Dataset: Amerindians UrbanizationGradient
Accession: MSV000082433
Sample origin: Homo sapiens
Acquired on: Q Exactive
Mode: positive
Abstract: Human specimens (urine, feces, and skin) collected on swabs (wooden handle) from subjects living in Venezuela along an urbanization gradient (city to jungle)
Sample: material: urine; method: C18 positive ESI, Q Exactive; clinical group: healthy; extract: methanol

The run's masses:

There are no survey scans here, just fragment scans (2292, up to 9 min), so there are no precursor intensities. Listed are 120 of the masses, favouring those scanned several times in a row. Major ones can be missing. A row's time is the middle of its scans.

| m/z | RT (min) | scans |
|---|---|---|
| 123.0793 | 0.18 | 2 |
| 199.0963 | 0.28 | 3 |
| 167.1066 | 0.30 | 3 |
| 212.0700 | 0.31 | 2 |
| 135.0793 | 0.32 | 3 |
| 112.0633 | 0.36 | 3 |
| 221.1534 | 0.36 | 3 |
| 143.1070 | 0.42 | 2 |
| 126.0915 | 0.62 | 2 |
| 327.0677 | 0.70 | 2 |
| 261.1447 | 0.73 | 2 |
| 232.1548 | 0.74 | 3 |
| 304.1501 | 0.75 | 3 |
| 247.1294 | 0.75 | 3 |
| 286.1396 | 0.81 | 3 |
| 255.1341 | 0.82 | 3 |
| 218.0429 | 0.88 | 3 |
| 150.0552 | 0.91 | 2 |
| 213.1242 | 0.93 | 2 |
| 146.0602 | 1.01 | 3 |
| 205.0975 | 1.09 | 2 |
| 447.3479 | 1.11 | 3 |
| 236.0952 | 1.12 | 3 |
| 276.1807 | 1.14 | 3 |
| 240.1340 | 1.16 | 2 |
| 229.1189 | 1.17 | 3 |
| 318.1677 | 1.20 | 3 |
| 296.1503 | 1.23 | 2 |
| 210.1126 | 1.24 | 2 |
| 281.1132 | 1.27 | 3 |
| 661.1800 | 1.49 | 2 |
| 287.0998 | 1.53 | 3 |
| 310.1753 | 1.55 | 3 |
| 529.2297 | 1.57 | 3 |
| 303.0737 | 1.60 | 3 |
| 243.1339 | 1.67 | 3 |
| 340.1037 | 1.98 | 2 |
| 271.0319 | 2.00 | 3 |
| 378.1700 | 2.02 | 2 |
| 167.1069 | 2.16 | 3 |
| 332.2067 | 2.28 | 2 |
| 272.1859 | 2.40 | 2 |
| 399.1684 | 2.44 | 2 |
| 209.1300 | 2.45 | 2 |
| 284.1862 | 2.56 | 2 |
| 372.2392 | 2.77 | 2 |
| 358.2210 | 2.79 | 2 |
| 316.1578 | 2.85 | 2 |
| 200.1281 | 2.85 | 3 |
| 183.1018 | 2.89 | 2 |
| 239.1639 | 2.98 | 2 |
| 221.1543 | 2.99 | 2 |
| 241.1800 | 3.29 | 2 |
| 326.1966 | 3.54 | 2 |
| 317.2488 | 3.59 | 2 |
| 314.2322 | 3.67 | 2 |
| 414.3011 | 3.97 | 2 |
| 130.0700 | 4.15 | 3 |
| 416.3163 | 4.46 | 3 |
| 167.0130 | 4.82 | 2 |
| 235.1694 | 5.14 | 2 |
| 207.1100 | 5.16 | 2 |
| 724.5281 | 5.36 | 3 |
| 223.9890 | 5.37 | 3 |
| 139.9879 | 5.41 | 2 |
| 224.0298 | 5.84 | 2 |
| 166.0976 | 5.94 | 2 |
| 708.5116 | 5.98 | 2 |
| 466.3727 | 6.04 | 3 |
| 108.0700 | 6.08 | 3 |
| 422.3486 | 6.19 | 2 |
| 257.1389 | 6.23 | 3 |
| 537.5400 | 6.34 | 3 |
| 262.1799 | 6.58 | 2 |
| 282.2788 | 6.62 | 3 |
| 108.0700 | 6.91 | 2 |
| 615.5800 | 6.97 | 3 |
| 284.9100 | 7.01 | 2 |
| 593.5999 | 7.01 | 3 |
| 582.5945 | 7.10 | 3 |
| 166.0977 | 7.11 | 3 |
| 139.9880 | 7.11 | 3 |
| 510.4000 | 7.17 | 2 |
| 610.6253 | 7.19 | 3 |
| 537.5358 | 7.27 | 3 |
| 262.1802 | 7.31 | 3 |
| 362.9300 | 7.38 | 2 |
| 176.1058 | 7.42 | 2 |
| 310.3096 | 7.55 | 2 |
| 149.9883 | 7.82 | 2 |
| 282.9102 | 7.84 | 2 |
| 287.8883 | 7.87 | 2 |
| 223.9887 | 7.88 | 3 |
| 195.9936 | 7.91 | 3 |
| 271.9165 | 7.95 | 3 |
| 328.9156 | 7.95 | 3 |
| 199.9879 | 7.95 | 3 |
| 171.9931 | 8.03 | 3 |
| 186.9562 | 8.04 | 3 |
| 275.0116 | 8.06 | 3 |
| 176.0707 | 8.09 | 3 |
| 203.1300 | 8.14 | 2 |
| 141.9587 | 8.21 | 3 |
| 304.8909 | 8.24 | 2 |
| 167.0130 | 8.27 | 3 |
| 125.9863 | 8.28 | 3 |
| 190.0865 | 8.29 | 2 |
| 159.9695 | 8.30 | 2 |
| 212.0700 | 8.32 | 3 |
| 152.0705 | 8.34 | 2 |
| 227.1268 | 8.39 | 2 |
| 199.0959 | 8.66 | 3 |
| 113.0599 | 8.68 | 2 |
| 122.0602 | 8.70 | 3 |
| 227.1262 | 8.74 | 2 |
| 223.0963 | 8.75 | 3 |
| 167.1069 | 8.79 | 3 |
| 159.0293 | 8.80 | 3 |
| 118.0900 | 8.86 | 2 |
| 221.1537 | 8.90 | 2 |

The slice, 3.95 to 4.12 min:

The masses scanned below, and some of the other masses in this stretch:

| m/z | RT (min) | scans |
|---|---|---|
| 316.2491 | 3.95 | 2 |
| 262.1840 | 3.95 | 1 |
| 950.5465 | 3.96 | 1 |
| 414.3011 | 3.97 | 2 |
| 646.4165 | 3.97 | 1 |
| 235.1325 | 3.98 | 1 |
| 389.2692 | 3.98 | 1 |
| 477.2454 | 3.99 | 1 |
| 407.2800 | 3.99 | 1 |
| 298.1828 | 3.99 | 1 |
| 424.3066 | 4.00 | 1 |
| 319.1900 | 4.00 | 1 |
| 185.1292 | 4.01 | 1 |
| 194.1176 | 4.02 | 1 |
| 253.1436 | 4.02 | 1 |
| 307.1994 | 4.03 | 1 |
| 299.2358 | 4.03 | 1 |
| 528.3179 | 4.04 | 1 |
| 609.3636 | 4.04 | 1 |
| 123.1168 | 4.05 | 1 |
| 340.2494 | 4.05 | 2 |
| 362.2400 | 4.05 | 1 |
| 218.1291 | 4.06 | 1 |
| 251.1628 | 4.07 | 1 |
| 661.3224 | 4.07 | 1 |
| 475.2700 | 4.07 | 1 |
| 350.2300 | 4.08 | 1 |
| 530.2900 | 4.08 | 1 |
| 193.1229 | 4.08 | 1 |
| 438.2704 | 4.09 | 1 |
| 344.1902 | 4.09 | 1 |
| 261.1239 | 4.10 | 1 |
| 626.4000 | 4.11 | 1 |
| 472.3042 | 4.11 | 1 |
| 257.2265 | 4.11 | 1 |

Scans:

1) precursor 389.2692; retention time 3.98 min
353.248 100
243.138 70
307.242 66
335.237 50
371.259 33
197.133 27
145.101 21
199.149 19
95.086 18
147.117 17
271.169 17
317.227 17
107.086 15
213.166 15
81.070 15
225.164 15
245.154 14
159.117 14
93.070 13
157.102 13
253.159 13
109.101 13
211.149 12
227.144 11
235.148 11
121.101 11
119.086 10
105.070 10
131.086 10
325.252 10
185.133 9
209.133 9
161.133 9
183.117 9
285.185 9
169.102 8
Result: The ion is C24H37O4+. Confidence 1.00. Likely class: Steroids and steroid derivatives.
Assigned peaks: 81.070: C6H9+; 93.070: C7H9+; 95.086: C7H11+; 105.070: C8H9+; 107.086: C8H11+; 109.101: C8H13+; 119.086: C9H11+; 121.101: C9H13+; 131.086: C10H11+; 145.101: C11H13+; 147.117: C11H15+; 157.102: C12H13+; 159.117: C12H15+; 161.133: C12H17+; 169.102: C13H13+; 183.117: C14H15+; 185.133: C14H17+; 197.133: C15H17+; 199.149: C15H19+; 209.133: C16H17+; 211.149: C16H19+; 225.164: C17H21+; 227.144: C16H19O+; 243.138: C16H19O2+; 245.154: C16H21O2+; 271.169: C18H23O2+; 285.185: C19H25O2+; 307.242: C23H31+; 317.227: C24H29+; 325.252: C23H33O+ loss of CH2O2 + H2O; 335.237: C24H31O+ loss of 3 H2O; 353.248: C24H33O2+ loss of 2 H2O; 371.259: C24H35O3+ loss of H2O

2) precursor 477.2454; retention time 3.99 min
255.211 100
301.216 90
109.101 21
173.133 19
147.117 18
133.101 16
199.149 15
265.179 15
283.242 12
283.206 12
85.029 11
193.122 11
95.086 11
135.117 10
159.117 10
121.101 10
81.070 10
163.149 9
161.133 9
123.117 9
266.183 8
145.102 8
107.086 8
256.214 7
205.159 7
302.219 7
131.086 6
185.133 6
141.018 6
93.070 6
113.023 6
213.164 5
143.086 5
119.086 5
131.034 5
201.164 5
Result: The ion is C26H37O8+. Confidence 0.96.
Assigned peaks: 81.070: C6H9+; 85.029: C4H5O2+; 93.070: C7H9+; 95.086: C7H11+; 107.086: C8H11+; 109.101: C8H13+; 113.023: C5H5O3+; 119.086: C9H11+; 121.101: C9H13+; 123.117: C9H15+; 131.034: C5H7O4+; 131.086: C10H11+; 133.101: C10H13+; 135.117: C10H15+; 141.018: C6H5O4+; 143.086: C11H11+; 145.102: C11H13+; 147.117: C11H15+; 159.117: C12H15+; 161.133: C12H17+; 163.149: C12H19+; 173.133: C13H17+; 185.133: C14H17+; 193.122: C12H17O2+; 199.149: C15H19+; 201.164: C15H21+; 205.159: C14H21O+; 213.164: C16H21+; 255.211: C19H27+; 265.179: C16H25O3+; 283.206: C20H27O+; 283.242: C21H31+; 301.216: C20H29O2+

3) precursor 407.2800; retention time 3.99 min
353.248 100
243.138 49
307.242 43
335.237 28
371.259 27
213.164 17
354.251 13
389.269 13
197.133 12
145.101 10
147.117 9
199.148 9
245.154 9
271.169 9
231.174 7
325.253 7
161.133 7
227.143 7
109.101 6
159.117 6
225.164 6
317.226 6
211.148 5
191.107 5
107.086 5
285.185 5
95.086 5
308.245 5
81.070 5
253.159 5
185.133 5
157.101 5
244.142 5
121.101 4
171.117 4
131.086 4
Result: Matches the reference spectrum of 3-alpha-7-beta-12-keto. Formula C24H38O5, ion [M+H]+, structure CC(CCC(=O)O)C1CCC2C3C(O)CC4CC(O)CCC4(C)C3CC(=O)C12C. Belongs to Lipids and lipid-like molecules / Steroids and steroid derivatives.
Assigned peaks: 81.070: C6H9+; 95.086: C7H11+; 107.086: C8H11+; 109.101: C8H13+; 121.101: C9H13+; 131.086: C10H11+; 145.101: C11H13+; 147.117: C11H15+; 157.101: C12H13+; 159.117: C12H15+; 161.133: C12H17+; 171.117: C13H15+; 185.133: C14H17+; 191.107: C12H15O2+; 197.133: C15H17+; 199.148: C15H19+; 211.148: C16H19+; 213.164: C16H21+; 231.174: C16H23O+; 245.154: C16H21O2+; 307.242: C23H31+; 317.226: C24H29+; 325.253: C23H33O+; 335.237: C24H31O+; 353.248: C24H33O2+ loss of 3 H2O; 371.259: C24H35O3+ loss of 2 H2O; 389.269: C24H37O4+ loss of H2O

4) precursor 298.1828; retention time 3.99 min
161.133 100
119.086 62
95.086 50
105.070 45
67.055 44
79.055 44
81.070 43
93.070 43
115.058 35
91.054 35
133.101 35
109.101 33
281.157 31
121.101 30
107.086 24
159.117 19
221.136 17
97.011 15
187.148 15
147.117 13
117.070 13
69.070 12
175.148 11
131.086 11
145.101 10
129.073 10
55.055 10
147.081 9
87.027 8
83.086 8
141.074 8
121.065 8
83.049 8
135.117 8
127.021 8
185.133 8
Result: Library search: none. Formula candidates: C16H28NO2S+, score 0.74. Under C16H28NO2S+: fragments: 281.157 C16H25O2S+, 187.148 C14H19+, 185.133 C14H17+, 175.148 C13H19+, 161.133 C12H17+, 159.117 C12H15+, 147.117 C11H15+, 147.081 C10H11O+, 145.101 C11H13+, 141.074 C8H13S+, 135.117 C10H15+, 133.101 C10H13+, 131.086 C10H11+, 129.073 C7H13S+, 127.021 C6H7OS+, 121.101 C9H13+, 121.065 C8H9O+, 119.086 C9H11+, 117.070 C9H9+, 115.058 C6H11S+, 109.101 C8H13+, 107.086 C8H11+, 105.070 C8H9+, 97.011 C5H5S+, 95.086 C7H11+, 93.070 C7H9+, 91.054 C7H7+, 87.027 C4H7S+, 83.086 C6H11+, 83.049 C5H7O+, 81.070 C6H9+, 79.055 C6H7+, 69.070 C5H9+, 67.055 C5H7+, 55.055 C4H7+. Mass differences fit NH3 to 281.157.

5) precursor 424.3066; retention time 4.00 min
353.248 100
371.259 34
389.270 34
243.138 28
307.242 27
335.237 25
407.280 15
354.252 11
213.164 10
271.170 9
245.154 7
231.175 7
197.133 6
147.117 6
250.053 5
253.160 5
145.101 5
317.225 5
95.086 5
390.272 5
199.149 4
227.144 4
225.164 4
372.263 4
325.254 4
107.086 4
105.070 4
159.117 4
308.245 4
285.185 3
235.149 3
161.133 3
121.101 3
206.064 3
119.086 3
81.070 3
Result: Comes out with scan 3, and the two masses fit one molecule, C24H38O5, as [M+H]+ there and [M+NH4]+ here. Likely 3-alpha-7-beta-12-keto, CC(CCC(=O)O)C1CCC2C3C(O)CC4CC(O)CCC4(C)C3CC(=O)C12C (C24H38O5, [M+NH4]+). Confidence 0.81. Likely class: Steroids and steroid derivatives.
Candidates for C24H38O5 [M+NH4]+, with the chance of each: 3-alpha-7-beta-12-keto, CC(CCC(=O)O)C1CCC2C3C(O)CC4CC(O)CCC4(C)C3CC(=O)C12C (81%); something else (19%)
Assigned peaks: 95.086: C7H11+; 107.086: C8H11+; 145.101: C11H13+; 147.117: C11H15+; 197.133: C15H17+; 199.149: C15H19+; 213.164: C16H21+; 225.164: C17H21+; 227.144: C16H19O+; 231.175: C16H23O+; 307.242: C23H31+; 325.254: C23H33O+; 335.237: C24H31O+; 353.248: C24H33O2+; 371.259: C24H35O3+ loss of 2 H2O + NH3; 389.270: C24H37O4+ loss of H2O + NH3; 407.280: C24H39O5+ loss of NH3

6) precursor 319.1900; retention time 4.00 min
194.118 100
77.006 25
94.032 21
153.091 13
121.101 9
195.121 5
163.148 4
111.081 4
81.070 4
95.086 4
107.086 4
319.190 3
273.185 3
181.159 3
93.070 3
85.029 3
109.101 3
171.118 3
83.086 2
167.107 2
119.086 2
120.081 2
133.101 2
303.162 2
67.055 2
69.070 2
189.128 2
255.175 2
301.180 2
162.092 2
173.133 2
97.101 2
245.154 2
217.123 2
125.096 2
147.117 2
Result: Tentative composition C19H27O4+. A better scan would help confirm this. Much of the strong signal is not assigned to this ion.

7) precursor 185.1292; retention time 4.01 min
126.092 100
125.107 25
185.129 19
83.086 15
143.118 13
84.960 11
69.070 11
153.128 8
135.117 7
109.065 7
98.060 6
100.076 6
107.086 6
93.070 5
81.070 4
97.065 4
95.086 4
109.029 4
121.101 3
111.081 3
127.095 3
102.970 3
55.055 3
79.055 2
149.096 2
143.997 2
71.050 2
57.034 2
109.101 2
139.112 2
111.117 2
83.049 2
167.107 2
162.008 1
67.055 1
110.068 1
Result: C9H17N2O2+; most likely C9H16N2O2 as [M+H]+. No structure assigned. Confidence 0.80.
Candidates for C9H16N2O2 [M+H]+, with the chance of each: N-[3-(2-oxopyrrolidin-1-yl)propyl]acetamide, CC(=O)NCCCN1CCCC1=O (35%); something else (65%)
Assigned peaks: 69.070: C5H9+; 81.070: C6H9+; 83.086: C6H11+; 93.070: C7H9+ loss of C2H8N2O2; 97.065: C6H9O+ loss of C3H8N2O; 98.060: C5H8NO+ loss of C4H9NO; 100.076: C5H10NO+ loss of C4H7NO; 107.086: C8H11+ loss of CH6N2O2; 109.065: C7H9O+ loss of C2H8N2O; 125.107: C7H13N2+ loss of C2H4O2; 126.092: C7H12NO+ loss of C2H5NO; 143.118: C7H15N2O+ loss of C2H2O; 185.129: precursor

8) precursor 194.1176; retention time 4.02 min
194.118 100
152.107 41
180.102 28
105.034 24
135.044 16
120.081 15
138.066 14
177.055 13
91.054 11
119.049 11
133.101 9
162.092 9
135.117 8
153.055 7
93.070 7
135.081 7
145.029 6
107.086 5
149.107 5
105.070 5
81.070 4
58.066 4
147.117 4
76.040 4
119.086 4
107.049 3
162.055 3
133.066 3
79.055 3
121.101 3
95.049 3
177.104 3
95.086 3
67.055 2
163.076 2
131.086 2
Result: The ion is C11H16NO2+. A better scan would help confirm this. Confidence 0.98.
Candidates for C11H15NO2 [M+H]+, with the chance of each: 3,4-Methylenedioxy-N-methylamphetamine (MDMA), CNC(C)Cc1ccc2c(c1)OCO2 (14%); something else (86%)
Assigned peaks: 58.066: C3H8N+; 67.055: C5H7+; 76.040: C2H6NO2+; 79.055: C6H7+; 81.070: C6H9+; 91.054: C7H7+; 93.070: C7H9+; 95.049: C6H7O+ loss of C5H9NO; 95.086: C7H11+ loss of C4H5NO2; 105.034: C7H5O+ loss of C4H11NO; 105.070: C8H9+ loss of C3H7NO2; 107.049: C7H7O+ loss of C4H9NO; 107.086: C8H11+ loss of C3H5NO2; 119.049: C8H7O+ loss of C3H9NO; 119.086: C9H11+ loss of C2H5NO2; 120.081: C8H10N+ loss of C3H6O2; 121.101: C9H13+ loss of C2H3NO2; 131.086: C10H11+ loss of CH5NO2; 133.066: C9H9O+ loss of C2H7NO; 133.101: C10H13+ loss of CH3NO2; 135.044: C8H7O2+ loss of C3H9N; 135.081: C9H11O+ loss of C2H5NO; 135.117: C10H15+ loss of CHNO2; 152.107: C9H14NO+ loss of C2H2O; 162.092: C10H12NO+ loss of CH4O; 163.076: C10H11O2+ loss of CH5N; 180.102: C10H14NO2+ loss of CH2; 194.118: precursor

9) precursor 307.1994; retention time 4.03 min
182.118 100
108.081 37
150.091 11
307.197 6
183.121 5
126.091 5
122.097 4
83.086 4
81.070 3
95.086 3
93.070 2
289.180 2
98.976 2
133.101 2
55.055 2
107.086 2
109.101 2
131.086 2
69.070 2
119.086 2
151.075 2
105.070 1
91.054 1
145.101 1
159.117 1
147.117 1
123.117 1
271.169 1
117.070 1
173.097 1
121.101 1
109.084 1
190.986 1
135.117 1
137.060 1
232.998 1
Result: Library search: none. No formula scored well. Fragments with one fitting formula: 126.091 C7H12NO+, 108.081 C7H10N+.

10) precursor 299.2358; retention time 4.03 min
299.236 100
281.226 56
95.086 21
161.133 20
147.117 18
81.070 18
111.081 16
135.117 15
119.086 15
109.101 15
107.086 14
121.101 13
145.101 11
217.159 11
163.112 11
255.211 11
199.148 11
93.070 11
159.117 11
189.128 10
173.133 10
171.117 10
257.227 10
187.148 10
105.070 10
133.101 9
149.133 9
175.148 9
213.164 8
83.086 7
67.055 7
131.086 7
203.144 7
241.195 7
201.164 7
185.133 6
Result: The ion is C21H31O+. Confidence 1.00.
Assigned peaks: 81.070: C6H9+; 83.086: C6H11+; 93.070: C7H9+; 95.086: C7H11+; 105.070: C8H9+; 107.086: C8H11+; 109.101: C8H13+; 111.081: C7H11O+; 119.086: C9H11+; 121.101: C9H13+; 131.086: C10H11+; 133.101: C10H13+; 135.117: C10H15+; 145.101: C11H13+; 147.117: C11H15+; 149.133: C11H17+; 159.117: C12H15+; 161.133: C12H17+; 163.112: C11H15O+; 171.117: C13H15+; 173.133: C13H17+; 175.148: C13H19+; 185.133: C14H17+; 187.148: C14H19+; 189.128: C13H17O+; 199.148: C15H19+; 201.164: C15H21+ loss of C6H10O; 203.144: C14H19O+ loss of C7H12; 213.164: C16H21+ loss of C5H10O; 217.159: C15H21O+ loss of C6H10; 241.195: C18H25+ loss of C3H6O; 255.211: C19H27+ loss of C2H4O; 257.227: C19H29+ loss of C2H2O; 281.226: C21H29+ loss of H2O; 299.236: precursor

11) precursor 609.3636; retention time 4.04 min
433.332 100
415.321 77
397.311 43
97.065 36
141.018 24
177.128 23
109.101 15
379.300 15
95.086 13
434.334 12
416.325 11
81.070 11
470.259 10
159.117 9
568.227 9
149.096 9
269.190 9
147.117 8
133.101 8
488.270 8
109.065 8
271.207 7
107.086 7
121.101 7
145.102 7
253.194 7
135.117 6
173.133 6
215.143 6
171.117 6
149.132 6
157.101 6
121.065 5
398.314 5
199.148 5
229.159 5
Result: C33H53O10+; most likely C33H52O10 as [M+H]+. No structure assigned. Confidence 0.88. Likely class: Steroids and steroid derivatives.
Assigned peaks: 81.070: C6H9+; 95.086: C7H11+; 97.065: C6H9O+; 107.086: C8H11+; 109.065: C7H9O+; 109.101: C8H13+; 121.065: C8H9O+; 121.101: C9H13+; 133.101: C10H13+; 135.117: C10H15+; 141.018: C6H5O4+; 145.102: C11H13+; 147.117: C11H15+; 149.096: C10H13O+; 149.132: C11H17+; 157.101: C12H13+; 159.117: C12H15+; 171.117: C13H15+; 173.133: C13H17+; 177.128: C12H17O+; 199.148: C15H19+; 215.143: C15H19O+; 229.159: C16H21O+; 269.190: C19H25O+; 271.207: C19H27O+; 379.300: C27H39O+; 397.311: C27H41O2+; 415.321: C27H43O3+; 433.332: C27H45O4+

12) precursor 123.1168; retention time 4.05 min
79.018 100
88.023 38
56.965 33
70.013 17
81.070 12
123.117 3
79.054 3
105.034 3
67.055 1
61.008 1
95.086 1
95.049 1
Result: Tentative composition C9H15+. Much of the strong signal is not assigned to this ion.

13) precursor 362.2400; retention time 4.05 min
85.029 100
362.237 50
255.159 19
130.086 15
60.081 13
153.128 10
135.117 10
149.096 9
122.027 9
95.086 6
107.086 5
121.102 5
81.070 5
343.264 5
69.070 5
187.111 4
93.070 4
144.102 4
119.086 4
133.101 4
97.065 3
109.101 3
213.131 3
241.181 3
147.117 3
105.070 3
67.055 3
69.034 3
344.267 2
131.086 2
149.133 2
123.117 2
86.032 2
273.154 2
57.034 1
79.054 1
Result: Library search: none. No formula scored well. Fragments with one fitting formula: 153.128 C10H17O+, 149.096 C10H13O+, 135.117 C10H15+, 130.086 C6H12NO2+, 121.102 C9H13+, 107.086 C8H11+, 95.086 C7H11+, 85.029 C4H5O2+, 60.081 C3H10N+.

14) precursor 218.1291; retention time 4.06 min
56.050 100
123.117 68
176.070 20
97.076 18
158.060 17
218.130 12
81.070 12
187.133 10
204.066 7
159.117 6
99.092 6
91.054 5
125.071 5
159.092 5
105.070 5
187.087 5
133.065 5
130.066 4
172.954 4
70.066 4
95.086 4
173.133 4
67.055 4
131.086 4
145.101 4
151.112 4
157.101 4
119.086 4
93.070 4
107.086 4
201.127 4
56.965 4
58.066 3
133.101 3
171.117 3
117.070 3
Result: Likely Noramidopyrine, CNc1c(C)n(C)n(-c2ccccc2)c1=O (C12H15N3O, [M+H]+). Confidence 0.71.
Candidates for C12H15N3O [M+H]+, with the chance of each: Noramidopyrine, CNc1c(C)n(C)n(-c2ccccc2)c1=O (71%); something else (29%)
Assigned peaks: 56.050: C3H6N+; 67.055: C5H7+; 70.066: C4H8N+; 81.070: C6H9+; 91.054: C7H7+; 95.086: C7H11+; 97.076: C5H9N2+; 99.092: C5H11N2+; 105.070: C8H9+; 123.117: C9H15+ loss of C3HN3O; 125.071: C6H9N2O+ loss of C6H7N; 130.066: C9H8N+ loss of C3H8N2O; 131.086: C10H11+ loss of C2H5N3O; 133.065: C9H9O+ loss of C3H7N3; 158.060: C10H8NO+ loss of C2H8N2; 159.092: C10H11N2+ loss of C2H5NO; 187.087: C11H11N2O+ loss of CH5N; 218.130: precursor

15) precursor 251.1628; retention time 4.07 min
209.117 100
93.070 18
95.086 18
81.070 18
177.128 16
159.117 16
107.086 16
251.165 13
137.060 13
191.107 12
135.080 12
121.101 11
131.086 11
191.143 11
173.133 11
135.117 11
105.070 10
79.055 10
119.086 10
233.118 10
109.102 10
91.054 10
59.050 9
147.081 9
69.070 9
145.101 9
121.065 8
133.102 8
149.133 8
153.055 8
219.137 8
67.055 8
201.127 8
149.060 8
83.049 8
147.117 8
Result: C15H23O3+; most likely C15H22O3 as [M+H]+. No structure assigned. Confidence 0.82.
Assigned peaks: 59.050: C3H7O+; 67.055: C5H7+; 69.070: C5H9+; 79.055: C6H7+; 81.070: C6H9+; 83.049: C5H7O+; 91.054: C7H7+; 93.070: C7H9+; 95.086: C7H11+; 105.070: C8H9+; 107.086: C8H11+; 109.102: C8H13+; 119.086: C9H11+; 121.065: C8H9O+; 121.101: C9H13+; 131.086: C10H11+; 133.102: C10H13+; 135.080: C9H11O+; 135.117: C10H15+; 137.060: C8H9O2+; 145.101: C11H13+; 147.081: C10H11O+; 147.117: C11H15+; 149.060: C9H9O2+; 149.133: C11H17+; 153.055: C8H9O3+ loss of C7H14; 159.117: C12H15+ loss of C3H8O3; 173.133: C13H17+ loss of C2H6O3; 177.128: C12H17O+ loss of C3H6O2; 191.107: C12H15O2+ loss of C3H8O; 191.143: C13H19O+ loss of C2H4O2; 201.127: C14H17O+; 209.117: C12H17O3+ loss of C3H6; 251.165: precursor

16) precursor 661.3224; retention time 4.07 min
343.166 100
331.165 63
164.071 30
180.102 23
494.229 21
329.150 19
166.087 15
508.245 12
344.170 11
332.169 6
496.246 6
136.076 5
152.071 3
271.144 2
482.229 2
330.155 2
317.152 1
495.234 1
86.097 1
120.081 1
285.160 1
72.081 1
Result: The ion is C36H45N4O8+. Confidence 0.99. Likely class: Tetrapyrroles and derivatives.
Assigned peaks: 136.076: C8H10NO+; 164.071: C9H10NO2+; 166.087: C9H12NO2+; 180.102: C10H14NO2+; 329.150: C18H21N2O4+; 331.165: C18H23N2O4+; 343.166: C19H23N2O4+; 494.229: C27H32N3O6+; 496.246: C27H34N3O6+; 508.245: C28H34N3O6+

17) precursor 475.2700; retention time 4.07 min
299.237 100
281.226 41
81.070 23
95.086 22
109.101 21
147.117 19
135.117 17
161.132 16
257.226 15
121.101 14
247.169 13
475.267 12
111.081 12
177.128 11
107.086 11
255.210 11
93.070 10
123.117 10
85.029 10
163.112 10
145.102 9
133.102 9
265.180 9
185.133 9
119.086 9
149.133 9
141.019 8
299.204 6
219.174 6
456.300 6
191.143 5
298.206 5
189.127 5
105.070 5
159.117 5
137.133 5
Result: Tentative composition C27H39O7+. This ion alone may not settle the call. Confidence 0.80.
Assigned peaks: 81.070: C6H9+; 85.029: C4H5O2+; 93.070: C7H9+; 95.086: C7H11+; 105.070: C8H9+; 107.086: C8H11+; 109.101: C8H13+; 111.081: C7H11O+; 119.086: C9H11+; 121.101: C9H13+; 123.117: C9H15+; 133.102: C10H13+; 135.117: C10H15+; 137.133: C10H17+; 141.019: C6H5O4+; 145.102: C11H13+; 147.117: C11H15+; 149.133: C11H17+; 159.117: C12H15+; 161.132: C12H17+; 163.112: C11H15O+; 177.128: C12H17O+; 185.133: C14H17+; 189.127: C13H17O+; 191.143: C13H19O+; 219.174: C15H23O+; 247.169: C16H23O2+; 255.210: C19H27+; 257.226: C19H29+; 265.180: C16H25O3+; 281.226: C21H29+; 299.237: C21H31O+; 475.267: precursor

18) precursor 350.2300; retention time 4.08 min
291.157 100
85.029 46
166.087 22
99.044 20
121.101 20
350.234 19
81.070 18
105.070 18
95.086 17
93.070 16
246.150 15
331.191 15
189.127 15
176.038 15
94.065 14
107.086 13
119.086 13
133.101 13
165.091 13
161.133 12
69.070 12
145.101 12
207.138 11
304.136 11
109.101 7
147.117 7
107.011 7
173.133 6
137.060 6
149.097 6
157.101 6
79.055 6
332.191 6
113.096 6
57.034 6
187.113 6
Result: C18H33NNaO4+; most likely C18H33NO4 as [M+Na]+. No structure assigned. Confidence 0.90. Likely class: Fatty Acyls. A better scan would help confirm this.
Assigned peaks: 57.034: C3H5O+; 69.070: C5H9+; 79.055: C6H7+; 81.070: C6H9+; 85.029: C4H5O2+; 93.070: C7H9+; 94.065: C6H8N+; 95.086: C7H11+; 99.044: C5H7O2+; 105.070: C8H9+; 107.011: C4H4NaO2+; 107.086: C8H11+; 109.101: C8H13+; 113.096: C7H13O+; 119.086: C9H11+; 121.101: C9H13+; 133.101: C10H13+; 137.060: C8H9O2+; 145.101: C11H13+; 147.117: C11H15+; 149.097: C10H13O+; 157.101: C12H13+; 161.133: C12H17+; 165.091: C10H13O2+; 166.087: C9H12NO2+; 173.133: C13H17+; 187.113: C13H15O+; 189.127: C13H17O+; 207.138: C13H19O2+; 291.157: C15H24NaO4+ loss of C3H9N; 350.234: precursor

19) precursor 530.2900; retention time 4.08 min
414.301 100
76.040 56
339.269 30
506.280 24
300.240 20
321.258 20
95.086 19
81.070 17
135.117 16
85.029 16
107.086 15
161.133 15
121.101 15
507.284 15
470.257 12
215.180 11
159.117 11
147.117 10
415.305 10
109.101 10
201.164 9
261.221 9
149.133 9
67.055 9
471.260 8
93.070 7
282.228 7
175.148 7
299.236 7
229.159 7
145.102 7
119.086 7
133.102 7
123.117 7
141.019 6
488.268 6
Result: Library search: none. No formula scored well. Fragments with one fitting formula: 161.133 C12H17+, 159.117 C12H15+, 149.133 C11H17+, 147.117 C11H15+, 145.102 C11H13+, 141.019 C6H5O4+, 135.117 C10H15+, 133.102 C10H13+, 123.117 C9H15+, 121.101 C9H13+, 119.086 C9H11+, 109.101 C8H13+, 107.086 C8H11+, 95.086 C7H11+, 93.070 C7H9+, 85.029 C4H5O2+, 81.070 C6H9+, 76.040 C2H6NO2+, 67.055 C5H7+.

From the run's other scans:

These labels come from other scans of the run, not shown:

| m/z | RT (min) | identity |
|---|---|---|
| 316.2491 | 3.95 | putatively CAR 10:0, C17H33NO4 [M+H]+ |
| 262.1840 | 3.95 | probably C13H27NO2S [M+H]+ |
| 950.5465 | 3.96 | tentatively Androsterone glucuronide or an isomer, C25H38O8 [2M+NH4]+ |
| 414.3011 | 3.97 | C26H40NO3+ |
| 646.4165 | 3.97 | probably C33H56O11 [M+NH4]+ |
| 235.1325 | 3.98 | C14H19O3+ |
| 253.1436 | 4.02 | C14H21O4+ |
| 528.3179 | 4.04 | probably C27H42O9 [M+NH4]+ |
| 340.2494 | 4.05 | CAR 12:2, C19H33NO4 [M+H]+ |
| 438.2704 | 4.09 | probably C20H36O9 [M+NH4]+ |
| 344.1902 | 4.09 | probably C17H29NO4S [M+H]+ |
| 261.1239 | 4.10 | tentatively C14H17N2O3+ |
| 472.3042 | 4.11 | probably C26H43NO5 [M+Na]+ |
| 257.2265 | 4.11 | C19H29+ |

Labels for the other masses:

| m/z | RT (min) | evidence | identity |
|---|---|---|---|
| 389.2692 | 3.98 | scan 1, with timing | probably [M+H-H2O]+ of the molecule that gives 407.2800 (putatively 3-alpha-7-beta-12-keto) |
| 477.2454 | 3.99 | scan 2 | C26H37O8+ |
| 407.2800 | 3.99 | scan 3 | putatively 3-alpha-7-beta-12-keto, C24H38O5 [M+H]+ |
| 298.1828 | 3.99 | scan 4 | unknown |
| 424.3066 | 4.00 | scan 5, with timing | probably [M+NH4]+ of the molecule that gives 407.2800 (putatively 3-alpha-7-beta-12-keto) |
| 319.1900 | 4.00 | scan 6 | tentatively C19H27O4+ (the spectrum may be mixed) |
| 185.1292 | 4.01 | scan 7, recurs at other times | probably C9H16N2O2 [M+H]+ (perhaps background, or a peak's tail) |
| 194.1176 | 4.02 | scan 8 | probably C11H16NO2+ |
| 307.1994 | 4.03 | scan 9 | unknown |
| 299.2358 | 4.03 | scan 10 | C21H31O+ |
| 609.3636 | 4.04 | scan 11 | probably C33H52O10 [M+H]+ |
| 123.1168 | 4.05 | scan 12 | tentatively C9H15+ (the spectrum may be mixed) |
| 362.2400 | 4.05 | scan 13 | unknown |
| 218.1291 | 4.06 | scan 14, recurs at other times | likely Noramidopyrine, C12H15N3O [M+H]+ (perhaps background, or a peak's tail) |
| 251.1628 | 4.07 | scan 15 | probably C15H22O3 [M+H]+ |
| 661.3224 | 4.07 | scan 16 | C36H45N4O8+ |
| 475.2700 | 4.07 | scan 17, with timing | probably [M+H-2H2O]+ of the molecule that gives 528.3179 (C27H42O9) |
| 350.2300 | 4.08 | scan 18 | probably C18H33NO4 [M+Na]+ |
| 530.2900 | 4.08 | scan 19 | unknown |
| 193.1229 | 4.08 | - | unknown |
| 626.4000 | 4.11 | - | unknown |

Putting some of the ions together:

- At 3.99 min, 3 masses probably come from one molecule, putatively 3-alpha-7-beta-12-keto (C24H38O5): 407.2800 [M+H]+, 424.3066 [M+NH4]+ and 389.2692 [M+H-H2O]+.
- At 4.04 min, 2 masses probably come from one molecule, C27H42O9: 528.3179 [M+NH4]+ and 475.2700 [M+H-2H2O]+.